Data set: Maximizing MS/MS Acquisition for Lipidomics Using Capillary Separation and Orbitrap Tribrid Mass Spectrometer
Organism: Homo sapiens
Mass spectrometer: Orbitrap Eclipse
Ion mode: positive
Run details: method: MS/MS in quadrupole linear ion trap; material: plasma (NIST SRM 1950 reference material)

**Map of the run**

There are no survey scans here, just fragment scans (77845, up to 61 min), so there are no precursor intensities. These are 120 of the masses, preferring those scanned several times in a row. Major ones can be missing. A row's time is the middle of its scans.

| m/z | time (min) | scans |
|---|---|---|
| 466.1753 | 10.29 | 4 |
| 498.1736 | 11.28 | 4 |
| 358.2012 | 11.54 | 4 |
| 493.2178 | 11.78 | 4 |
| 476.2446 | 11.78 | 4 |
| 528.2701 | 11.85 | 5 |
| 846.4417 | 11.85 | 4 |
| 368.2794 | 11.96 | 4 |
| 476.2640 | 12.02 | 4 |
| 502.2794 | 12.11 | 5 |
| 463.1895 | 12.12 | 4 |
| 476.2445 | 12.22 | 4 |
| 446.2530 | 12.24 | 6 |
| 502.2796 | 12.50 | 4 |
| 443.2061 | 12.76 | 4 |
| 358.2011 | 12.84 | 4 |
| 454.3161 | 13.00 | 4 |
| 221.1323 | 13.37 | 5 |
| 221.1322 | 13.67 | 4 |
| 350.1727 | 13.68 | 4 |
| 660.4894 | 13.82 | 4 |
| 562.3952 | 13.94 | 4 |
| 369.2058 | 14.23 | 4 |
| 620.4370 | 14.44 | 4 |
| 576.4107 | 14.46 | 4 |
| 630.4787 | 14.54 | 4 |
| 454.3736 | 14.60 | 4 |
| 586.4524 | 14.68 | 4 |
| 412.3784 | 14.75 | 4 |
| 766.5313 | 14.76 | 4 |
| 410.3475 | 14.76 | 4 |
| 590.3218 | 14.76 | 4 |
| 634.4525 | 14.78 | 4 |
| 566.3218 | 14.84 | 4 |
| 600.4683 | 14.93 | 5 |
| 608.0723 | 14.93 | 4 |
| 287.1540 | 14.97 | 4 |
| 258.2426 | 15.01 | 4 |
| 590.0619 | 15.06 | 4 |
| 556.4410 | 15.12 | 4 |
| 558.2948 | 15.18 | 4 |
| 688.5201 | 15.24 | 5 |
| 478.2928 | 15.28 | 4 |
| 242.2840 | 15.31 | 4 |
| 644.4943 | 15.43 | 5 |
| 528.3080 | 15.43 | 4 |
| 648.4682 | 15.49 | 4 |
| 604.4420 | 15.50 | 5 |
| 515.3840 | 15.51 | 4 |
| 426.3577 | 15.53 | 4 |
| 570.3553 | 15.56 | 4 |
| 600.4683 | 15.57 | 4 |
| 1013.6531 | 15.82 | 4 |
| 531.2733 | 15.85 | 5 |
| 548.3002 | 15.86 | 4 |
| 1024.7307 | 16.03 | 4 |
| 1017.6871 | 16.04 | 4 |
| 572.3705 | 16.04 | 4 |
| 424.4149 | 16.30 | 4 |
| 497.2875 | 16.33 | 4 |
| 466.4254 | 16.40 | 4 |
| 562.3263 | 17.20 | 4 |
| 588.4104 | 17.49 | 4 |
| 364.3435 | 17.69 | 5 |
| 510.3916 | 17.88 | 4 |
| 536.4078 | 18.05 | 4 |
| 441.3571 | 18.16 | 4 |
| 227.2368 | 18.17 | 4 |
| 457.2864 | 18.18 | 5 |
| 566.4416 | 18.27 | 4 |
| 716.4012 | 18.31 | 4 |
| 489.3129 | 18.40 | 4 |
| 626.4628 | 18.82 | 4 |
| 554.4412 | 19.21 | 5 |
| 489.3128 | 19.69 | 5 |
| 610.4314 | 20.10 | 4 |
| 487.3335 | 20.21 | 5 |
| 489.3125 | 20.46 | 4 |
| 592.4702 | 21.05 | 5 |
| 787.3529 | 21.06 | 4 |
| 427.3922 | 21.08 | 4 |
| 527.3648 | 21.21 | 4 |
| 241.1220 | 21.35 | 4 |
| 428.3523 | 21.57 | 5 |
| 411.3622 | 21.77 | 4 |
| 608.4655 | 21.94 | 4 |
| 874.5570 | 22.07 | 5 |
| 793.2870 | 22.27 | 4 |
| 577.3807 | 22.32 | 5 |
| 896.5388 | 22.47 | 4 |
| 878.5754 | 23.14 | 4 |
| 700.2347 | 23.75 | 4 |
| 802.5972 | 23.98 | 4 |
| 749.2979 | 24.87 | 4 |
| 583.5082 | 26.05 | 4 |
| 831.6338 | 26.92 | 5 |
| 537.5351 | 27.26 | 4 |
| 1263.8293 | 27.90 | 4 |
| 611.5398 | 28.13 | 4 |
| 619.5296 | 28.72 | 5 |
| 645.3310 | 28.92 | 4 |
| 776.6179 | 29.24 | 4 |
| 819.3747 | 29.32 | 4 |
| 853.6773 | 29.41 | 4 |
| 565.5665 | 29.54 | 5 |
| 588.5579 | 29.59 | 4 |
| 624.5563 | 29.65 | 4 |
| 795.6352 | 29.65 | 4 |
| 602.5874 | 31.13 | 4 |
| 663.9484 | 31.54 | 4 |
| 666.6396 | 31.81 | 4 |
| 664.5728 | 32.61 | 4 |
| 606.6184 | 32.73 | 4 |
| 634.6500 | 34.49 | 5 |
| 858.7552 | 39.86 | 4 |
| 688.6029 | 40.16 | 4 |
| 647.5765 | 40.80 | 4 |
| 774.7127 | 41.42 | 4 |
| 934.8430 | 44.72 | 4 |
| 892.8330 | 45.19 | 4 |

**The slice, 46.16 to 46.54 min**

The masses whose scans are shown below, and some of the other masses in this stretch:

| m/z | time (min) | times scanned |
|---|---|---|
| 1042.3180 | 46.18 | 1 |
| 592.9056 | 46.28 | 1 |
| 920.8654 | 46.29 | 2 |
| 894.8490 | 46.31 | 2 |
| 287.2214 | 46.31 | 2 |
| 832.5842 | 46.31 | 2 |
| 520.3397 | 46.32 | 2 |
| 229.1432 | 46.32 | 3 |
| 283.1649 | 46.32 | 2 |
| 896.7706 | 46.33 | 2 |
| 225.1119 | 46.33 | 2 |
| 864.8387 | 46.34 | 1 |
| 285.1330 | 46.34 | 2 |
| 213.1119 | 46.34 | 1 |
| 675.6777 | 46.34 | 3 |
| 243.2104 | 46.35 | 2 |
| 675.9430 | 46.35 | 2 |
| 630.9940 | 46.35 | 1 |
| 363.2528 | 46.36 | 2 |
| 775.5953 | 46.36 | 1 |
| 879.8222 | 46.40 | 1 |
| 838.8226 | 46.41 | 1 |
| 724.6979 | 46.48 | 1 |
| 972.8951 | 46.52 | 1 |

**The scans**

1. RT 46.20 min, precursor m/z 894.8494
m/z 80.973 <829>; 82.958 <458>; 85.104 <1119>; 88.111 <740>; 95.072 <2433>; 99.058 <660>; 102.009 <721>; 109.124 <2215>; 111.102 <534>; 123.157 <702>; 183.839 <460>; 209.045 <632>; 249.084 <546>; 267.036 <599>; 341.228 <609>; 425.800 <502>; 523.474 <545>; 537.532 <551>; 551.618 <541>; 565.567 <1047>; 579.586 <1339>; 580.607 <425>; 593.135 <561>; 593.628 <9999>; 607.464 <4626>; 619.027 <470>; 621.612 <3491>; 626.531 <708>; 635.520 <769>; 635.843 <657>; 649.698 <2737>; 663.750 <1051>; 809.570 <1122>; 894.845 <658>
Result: Tentative composition C56H112NO6+.

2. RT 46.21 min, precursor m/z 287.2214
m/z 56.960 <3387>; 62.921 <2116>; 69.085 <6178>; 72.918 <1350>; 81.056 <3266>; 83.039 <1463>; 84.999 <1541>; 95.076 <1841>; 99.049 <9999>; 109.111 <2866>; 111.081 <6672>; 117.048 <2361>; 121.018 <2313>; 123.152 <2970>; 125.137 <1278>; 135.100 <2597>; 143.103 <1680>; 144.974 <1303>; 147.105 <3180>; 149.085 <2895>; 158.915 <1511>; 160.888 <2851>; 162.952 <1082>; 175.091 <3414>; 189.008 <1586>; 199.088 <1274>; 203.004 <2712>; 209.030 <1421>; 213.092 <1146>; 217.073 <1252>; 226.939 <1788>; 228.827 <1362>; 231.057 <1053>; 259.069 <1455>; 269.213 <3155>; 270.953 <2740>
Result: Tentative composition C16H31O4+. Some main peaks are unassigned, so the spectrum may be mixed.

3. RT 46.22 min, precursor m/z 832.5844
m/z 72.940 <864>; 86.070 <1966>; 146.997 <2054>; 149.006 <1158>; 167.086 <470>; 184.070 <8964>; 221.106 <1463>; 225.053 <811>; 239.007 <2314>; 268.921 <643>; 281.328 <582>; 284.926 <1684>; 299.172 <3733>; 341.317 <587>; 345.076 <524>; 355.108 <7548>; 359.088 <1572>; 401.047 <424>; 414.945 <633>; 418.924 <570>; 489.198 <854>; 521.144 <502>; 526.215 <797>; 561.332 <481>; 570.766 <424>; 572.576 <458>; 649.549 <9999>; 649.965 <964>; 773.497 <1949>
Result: Tentative composition C48H83NO8P+.

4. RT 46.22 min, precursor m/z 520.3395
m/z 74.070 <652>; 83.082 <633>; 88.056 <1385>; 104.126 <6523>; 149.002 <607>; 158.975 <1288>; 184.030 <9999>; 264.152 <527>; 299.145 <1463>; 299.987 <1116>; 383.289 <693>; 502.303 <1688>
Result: Tentative composition C26H51NO7P+.

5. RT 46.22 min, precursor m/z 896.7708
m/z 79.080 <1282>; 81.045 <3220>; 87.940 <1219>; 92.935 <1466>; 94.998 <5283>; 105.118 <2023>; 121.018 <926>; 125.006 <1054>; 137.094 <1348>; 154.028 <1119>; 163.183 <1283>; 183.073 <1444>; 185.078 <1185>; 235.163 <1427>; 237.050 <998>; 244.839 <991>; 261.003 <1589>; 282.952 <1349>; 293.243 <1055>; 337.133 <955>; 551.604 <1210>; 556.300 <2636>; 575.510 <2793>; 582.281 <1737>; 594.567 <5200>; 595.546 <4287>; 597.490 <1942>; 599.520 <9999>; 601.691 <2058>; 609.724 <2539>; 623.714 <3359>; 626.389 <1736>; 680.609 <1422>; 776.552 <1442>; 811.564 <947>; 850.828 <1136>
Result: Ion formula C57H102NO6+; adduct and structure open.

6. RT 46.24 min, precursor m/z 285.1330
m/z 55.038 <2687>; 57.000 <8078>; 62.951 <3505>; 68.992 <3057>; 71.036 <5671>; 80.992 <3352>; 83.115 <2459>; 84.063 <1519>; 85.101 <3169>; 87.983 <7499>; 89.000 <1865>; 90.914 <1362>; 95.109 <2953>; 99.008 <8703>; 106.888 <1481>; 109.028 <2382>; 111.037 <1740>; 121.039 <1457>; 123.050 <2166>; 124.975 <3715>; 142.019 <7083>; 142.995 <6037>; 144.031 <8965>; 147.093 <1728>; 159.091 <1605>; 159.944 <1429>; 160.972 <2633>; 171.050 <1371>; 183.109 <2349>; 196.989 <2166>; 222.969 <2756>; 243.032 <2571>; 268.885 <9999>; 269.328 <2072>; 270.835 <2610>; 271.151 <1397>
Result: Formula: undetermined. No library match.

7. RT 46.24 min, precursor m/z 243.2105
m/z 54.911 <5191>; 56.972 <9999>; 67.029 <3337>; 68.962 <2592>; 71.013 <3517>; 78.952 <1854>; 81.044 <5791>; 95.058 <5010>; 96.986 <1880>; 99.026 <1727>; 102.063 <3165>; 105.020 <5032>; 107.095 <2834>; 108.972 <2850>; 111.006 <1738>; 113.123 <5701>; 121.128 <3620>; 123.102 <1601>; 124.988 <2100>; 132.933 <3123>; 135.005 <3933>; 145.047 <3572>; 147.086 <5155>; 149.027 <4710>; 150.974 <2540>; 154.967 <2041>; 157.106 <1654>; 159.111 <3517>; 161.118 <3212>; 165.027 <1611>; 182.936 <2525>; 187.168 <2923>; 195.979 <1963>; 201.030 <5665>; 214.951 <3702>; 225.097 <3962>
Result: Formula: undetermined. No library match.

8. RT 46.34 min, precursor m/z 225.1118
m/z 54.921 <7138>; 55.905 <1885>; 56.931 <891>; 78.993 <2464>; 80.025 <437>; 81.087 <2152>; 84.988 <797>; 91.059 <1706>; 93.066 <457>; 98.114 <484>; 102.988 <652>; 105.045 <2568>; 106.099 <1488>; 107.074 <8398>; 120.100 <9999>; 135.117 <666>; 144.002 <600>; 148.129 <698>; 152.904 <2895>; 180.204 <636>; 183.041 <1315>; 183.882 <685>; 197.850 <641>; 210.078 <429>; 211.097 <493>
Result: Ion formula C12H17O4+; adduct and structure open. This scan alone may not settle the call. Some main peaks are unassigned, so the spectrum may be mixed.

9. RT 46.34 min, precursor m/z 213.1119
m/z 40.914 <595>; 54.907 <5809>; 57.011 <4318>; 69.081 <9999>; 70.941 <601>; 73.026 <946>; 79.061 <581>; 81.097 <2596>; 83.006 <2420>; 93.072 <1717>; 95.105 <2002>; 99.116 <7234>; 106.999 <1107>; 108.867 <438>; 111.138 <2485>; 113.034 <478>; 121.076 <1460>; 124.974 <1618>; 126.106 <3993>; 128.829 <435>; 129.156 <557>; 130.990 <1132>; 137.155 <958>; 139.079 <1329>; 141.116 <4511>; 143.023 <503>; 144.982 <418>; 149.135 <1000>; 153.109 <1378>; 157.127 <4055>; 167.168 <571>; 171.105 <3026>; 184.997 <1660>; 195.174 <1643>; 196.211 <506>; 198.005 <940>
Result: Formula: undetermined. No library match.

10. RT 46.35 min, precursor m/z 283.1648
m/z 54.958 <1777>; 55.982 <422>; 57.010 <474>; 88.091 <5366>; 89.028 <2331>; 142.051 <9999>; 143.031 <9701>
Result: Tentative composition C14H23N2O4+. This scan alone may not settle the call. Some main peaks are unassigned, so the spectrum may be mixed.

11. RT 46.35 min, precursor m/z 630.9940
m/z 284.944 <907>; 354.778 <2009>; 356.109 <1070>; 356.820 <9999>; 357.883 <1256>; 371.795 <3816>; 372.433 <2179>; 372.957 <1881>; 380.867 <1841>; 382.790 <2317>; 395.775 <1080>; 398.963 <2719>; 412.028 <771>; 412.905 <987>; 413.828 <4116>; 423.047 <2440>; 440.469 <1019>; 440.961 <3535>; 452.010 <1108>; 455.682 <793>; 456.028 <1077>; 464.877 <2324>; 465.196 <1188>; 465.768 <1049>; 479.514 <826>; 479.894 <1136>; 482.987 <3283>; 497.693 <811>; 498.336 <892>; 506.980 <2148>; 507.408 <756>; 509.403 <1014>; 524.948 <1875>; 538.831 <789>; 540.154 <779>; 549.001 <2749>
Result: Likely inorganic or metal-containing ion.

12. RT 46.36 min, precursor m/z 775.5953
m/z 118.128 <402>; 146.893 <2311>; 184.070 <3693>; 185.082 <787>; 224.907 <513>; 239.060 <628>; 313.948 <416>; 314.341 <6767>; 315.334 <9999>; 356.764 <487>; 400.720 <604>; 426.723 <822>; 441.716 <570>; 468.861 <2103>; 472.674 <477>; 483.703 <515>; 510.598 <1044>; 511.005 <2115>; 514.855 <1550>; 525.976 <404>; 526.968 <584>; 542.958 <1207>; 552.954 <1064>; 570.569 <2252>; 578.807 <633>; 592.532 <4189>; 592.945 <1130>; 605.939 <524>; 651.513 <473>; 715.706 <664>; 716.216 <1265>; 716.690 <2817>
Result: Tentative composition C42H84N2O8P+.

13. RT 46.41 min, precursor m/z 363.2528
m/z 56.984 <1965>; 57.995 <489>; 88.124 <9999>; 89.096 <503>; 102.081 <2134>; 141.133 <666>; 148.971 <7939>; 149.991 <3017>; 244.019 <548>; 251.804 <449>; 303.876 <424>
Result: Tentative composition C22H35O4+. This scan alone may not settle the call. Some main peaks are unassigned, so the spectrum may be mixed.

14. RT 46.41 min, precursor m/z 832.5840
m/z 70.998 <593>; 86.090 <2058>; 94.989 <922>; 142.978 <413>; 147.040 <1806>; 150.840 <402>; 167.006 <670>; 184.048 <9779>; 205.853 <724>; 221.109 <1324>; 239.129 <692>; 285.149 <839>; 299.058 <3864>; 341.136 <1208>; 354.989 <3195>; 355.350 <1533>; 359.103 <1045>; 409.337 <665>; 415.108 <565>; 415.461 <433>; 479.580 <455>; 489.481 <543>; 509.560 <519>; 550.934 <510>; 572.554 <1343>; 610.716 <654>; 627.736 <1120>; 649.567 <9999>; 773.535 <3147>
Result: Probably PC 40:7, C48H82NO8P, as [M+H]+. This scan alone may not settle the call.
Fragment ions: 94.989 CH4O3P+ | 341.136 C13H26O8P+ | 359.103 C19H20O5P+ | 649.567 C41H78O3P+ loss of C7H5NO5 | 773.535 C45H76NO7P+•

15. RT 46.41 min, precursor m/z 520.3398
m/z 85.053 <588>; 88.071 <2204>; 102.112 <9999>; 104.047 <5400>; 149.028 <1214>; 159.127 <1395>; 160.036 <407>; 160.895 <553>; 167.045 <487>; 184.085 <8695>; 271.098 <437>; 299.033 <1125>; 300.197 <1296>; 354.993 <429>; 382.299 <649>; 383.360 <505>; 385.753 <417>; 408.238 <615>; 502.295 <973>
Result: Tentative composition C26H51NO7P+. This scan alone may not settle the call.

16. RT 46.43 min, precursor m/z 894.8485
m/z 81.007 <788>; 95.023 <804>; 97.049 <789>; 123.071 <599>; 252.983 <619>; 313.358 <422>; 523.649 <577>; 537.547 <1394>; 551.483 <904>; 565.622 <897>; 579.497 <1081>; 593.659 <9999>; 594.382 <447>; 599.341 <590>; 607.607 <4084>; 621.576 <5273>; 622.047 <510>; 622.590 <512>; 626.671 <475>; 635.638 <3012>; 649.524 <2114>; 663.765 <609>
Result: Likely formula C56H108O6 ([M+NH4]+, ion C56H112NO6+).

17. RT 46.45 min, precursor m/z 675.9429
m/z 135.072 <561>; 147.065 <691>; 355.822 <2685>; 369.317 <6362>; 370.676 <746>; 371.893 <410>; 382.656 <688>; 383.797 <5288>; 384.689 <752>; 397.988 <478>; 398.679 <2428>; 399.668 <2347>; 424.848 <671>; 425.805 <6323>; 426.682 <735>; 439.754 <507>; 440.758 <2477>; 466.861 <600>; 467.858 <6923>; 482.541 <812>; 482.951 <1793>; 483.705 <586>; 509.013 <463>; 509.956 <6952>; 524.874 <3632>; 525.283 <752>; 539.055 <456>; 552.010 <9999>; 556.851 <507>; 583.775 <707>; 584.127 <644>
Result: Likely inorganic or metal-containing ion.

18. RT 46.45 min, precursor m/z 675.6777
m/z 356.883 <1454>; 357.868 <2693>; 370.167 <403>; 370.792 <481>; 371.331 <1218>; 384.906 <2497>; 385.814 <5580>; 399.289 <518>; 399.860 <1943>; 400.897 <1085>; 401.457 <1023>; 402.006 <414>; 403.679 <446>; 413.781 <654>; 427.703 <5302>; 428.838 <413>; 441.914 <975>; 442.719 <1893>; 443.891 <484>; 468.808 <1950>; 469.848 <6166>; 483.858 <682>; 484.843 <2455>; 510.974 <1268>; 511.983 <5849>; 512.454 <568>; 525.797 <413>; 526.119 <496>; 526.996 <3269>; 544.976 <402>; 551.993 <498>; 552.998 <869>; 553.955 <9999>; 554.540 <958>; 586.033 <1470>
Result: Likely inorganic or metal-containing ion.

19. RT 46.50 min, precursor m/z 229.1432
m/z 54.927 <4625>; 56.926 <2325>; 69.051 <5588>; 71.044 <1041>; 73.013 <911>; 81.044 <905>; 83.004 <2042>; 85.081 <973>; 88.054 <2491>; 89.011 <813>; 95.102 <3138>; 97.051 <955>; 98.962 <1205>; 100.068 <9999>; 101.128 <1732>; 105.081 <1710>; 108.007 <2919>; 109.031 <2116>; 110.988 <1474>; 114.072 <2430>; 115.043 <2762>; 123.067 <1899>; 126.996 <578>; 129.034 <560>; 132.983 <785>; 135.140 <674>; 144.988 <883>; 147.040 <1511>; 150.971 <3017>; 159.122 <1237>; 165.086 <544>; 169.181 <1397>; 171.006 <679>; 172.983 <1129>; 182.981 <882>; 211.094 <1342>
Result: Formula: undetermined. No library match.

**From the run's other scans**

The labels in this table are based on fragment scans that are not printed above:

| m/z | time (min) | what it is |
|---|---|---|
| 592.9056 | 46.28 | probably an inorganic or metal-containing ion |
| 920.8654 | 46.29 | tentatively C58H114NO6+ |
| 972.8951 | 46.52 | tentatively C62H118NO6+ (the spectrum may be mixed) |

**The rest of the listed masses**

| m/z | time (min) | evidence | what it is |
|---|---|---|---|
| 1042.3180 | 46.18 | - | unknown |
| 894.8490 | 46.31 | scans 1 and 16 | probably C56H108O6 [M+NH4]+ |
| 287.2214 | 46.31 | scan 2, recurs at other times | tentatively C16H31O4+ (the spectrum may be mixed) (perhaps background, or a peak's tail) |
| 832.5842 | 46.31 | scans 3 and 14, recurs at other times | likely PC 40:7, C48H82NO8P [M+H]+ (perhaps background, or a peak's tail) |
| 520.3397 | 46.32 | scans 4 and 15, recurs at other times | tentatively C26H51NO7P+ (perhaps background, or a peak's tail) |
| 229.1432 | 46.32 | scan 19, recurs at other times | unknown (perhaps background, or a peak's tail) |
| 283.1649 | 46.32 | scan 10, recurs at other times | tentatively C14H23N2O4+ (the spectrum may be mixed) (perhaps background, or a peak's tail) |
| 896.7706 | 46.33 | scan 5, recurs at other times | probably C57H102NO6+ (perhaps background, or a peak's tail) |
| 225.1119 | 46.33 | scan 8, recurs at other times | probably C12H17O4+ (the spectrum may be mixed) (perhaps background, or a peak's tail) |
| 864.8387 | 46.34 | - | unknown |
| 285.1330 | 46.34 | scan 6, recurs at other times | unknown (perhaps background, or a peak's tail) |
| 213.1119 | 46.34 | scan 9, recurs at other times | unknown (perhaps background, or a peak's tail) |
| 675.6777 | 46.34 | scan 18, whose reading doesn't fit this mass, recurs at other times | unknown (perhaps background, or a peak's tail) |
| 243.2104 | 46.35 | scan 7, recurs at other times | unknown (perhaps background, or a peak's tail) |
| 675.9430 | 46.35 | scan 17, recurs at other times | probably an inorganic or metal-containing ion (perhaps background, or a peak's tail) |
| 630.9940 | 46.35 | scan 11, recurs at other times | probably an inorganic or metal-containing ion (perhaps background, or a peak's tail) |
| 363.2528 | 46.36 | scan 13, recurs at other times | tentatively C22H35O4+ (the spectrum may be mixed) (perhaps background, or a peak's tail) |
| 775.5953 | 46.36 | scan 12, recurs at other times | tentatively C42H84N2O8P+ (perhaps background, or a peak's tail) |
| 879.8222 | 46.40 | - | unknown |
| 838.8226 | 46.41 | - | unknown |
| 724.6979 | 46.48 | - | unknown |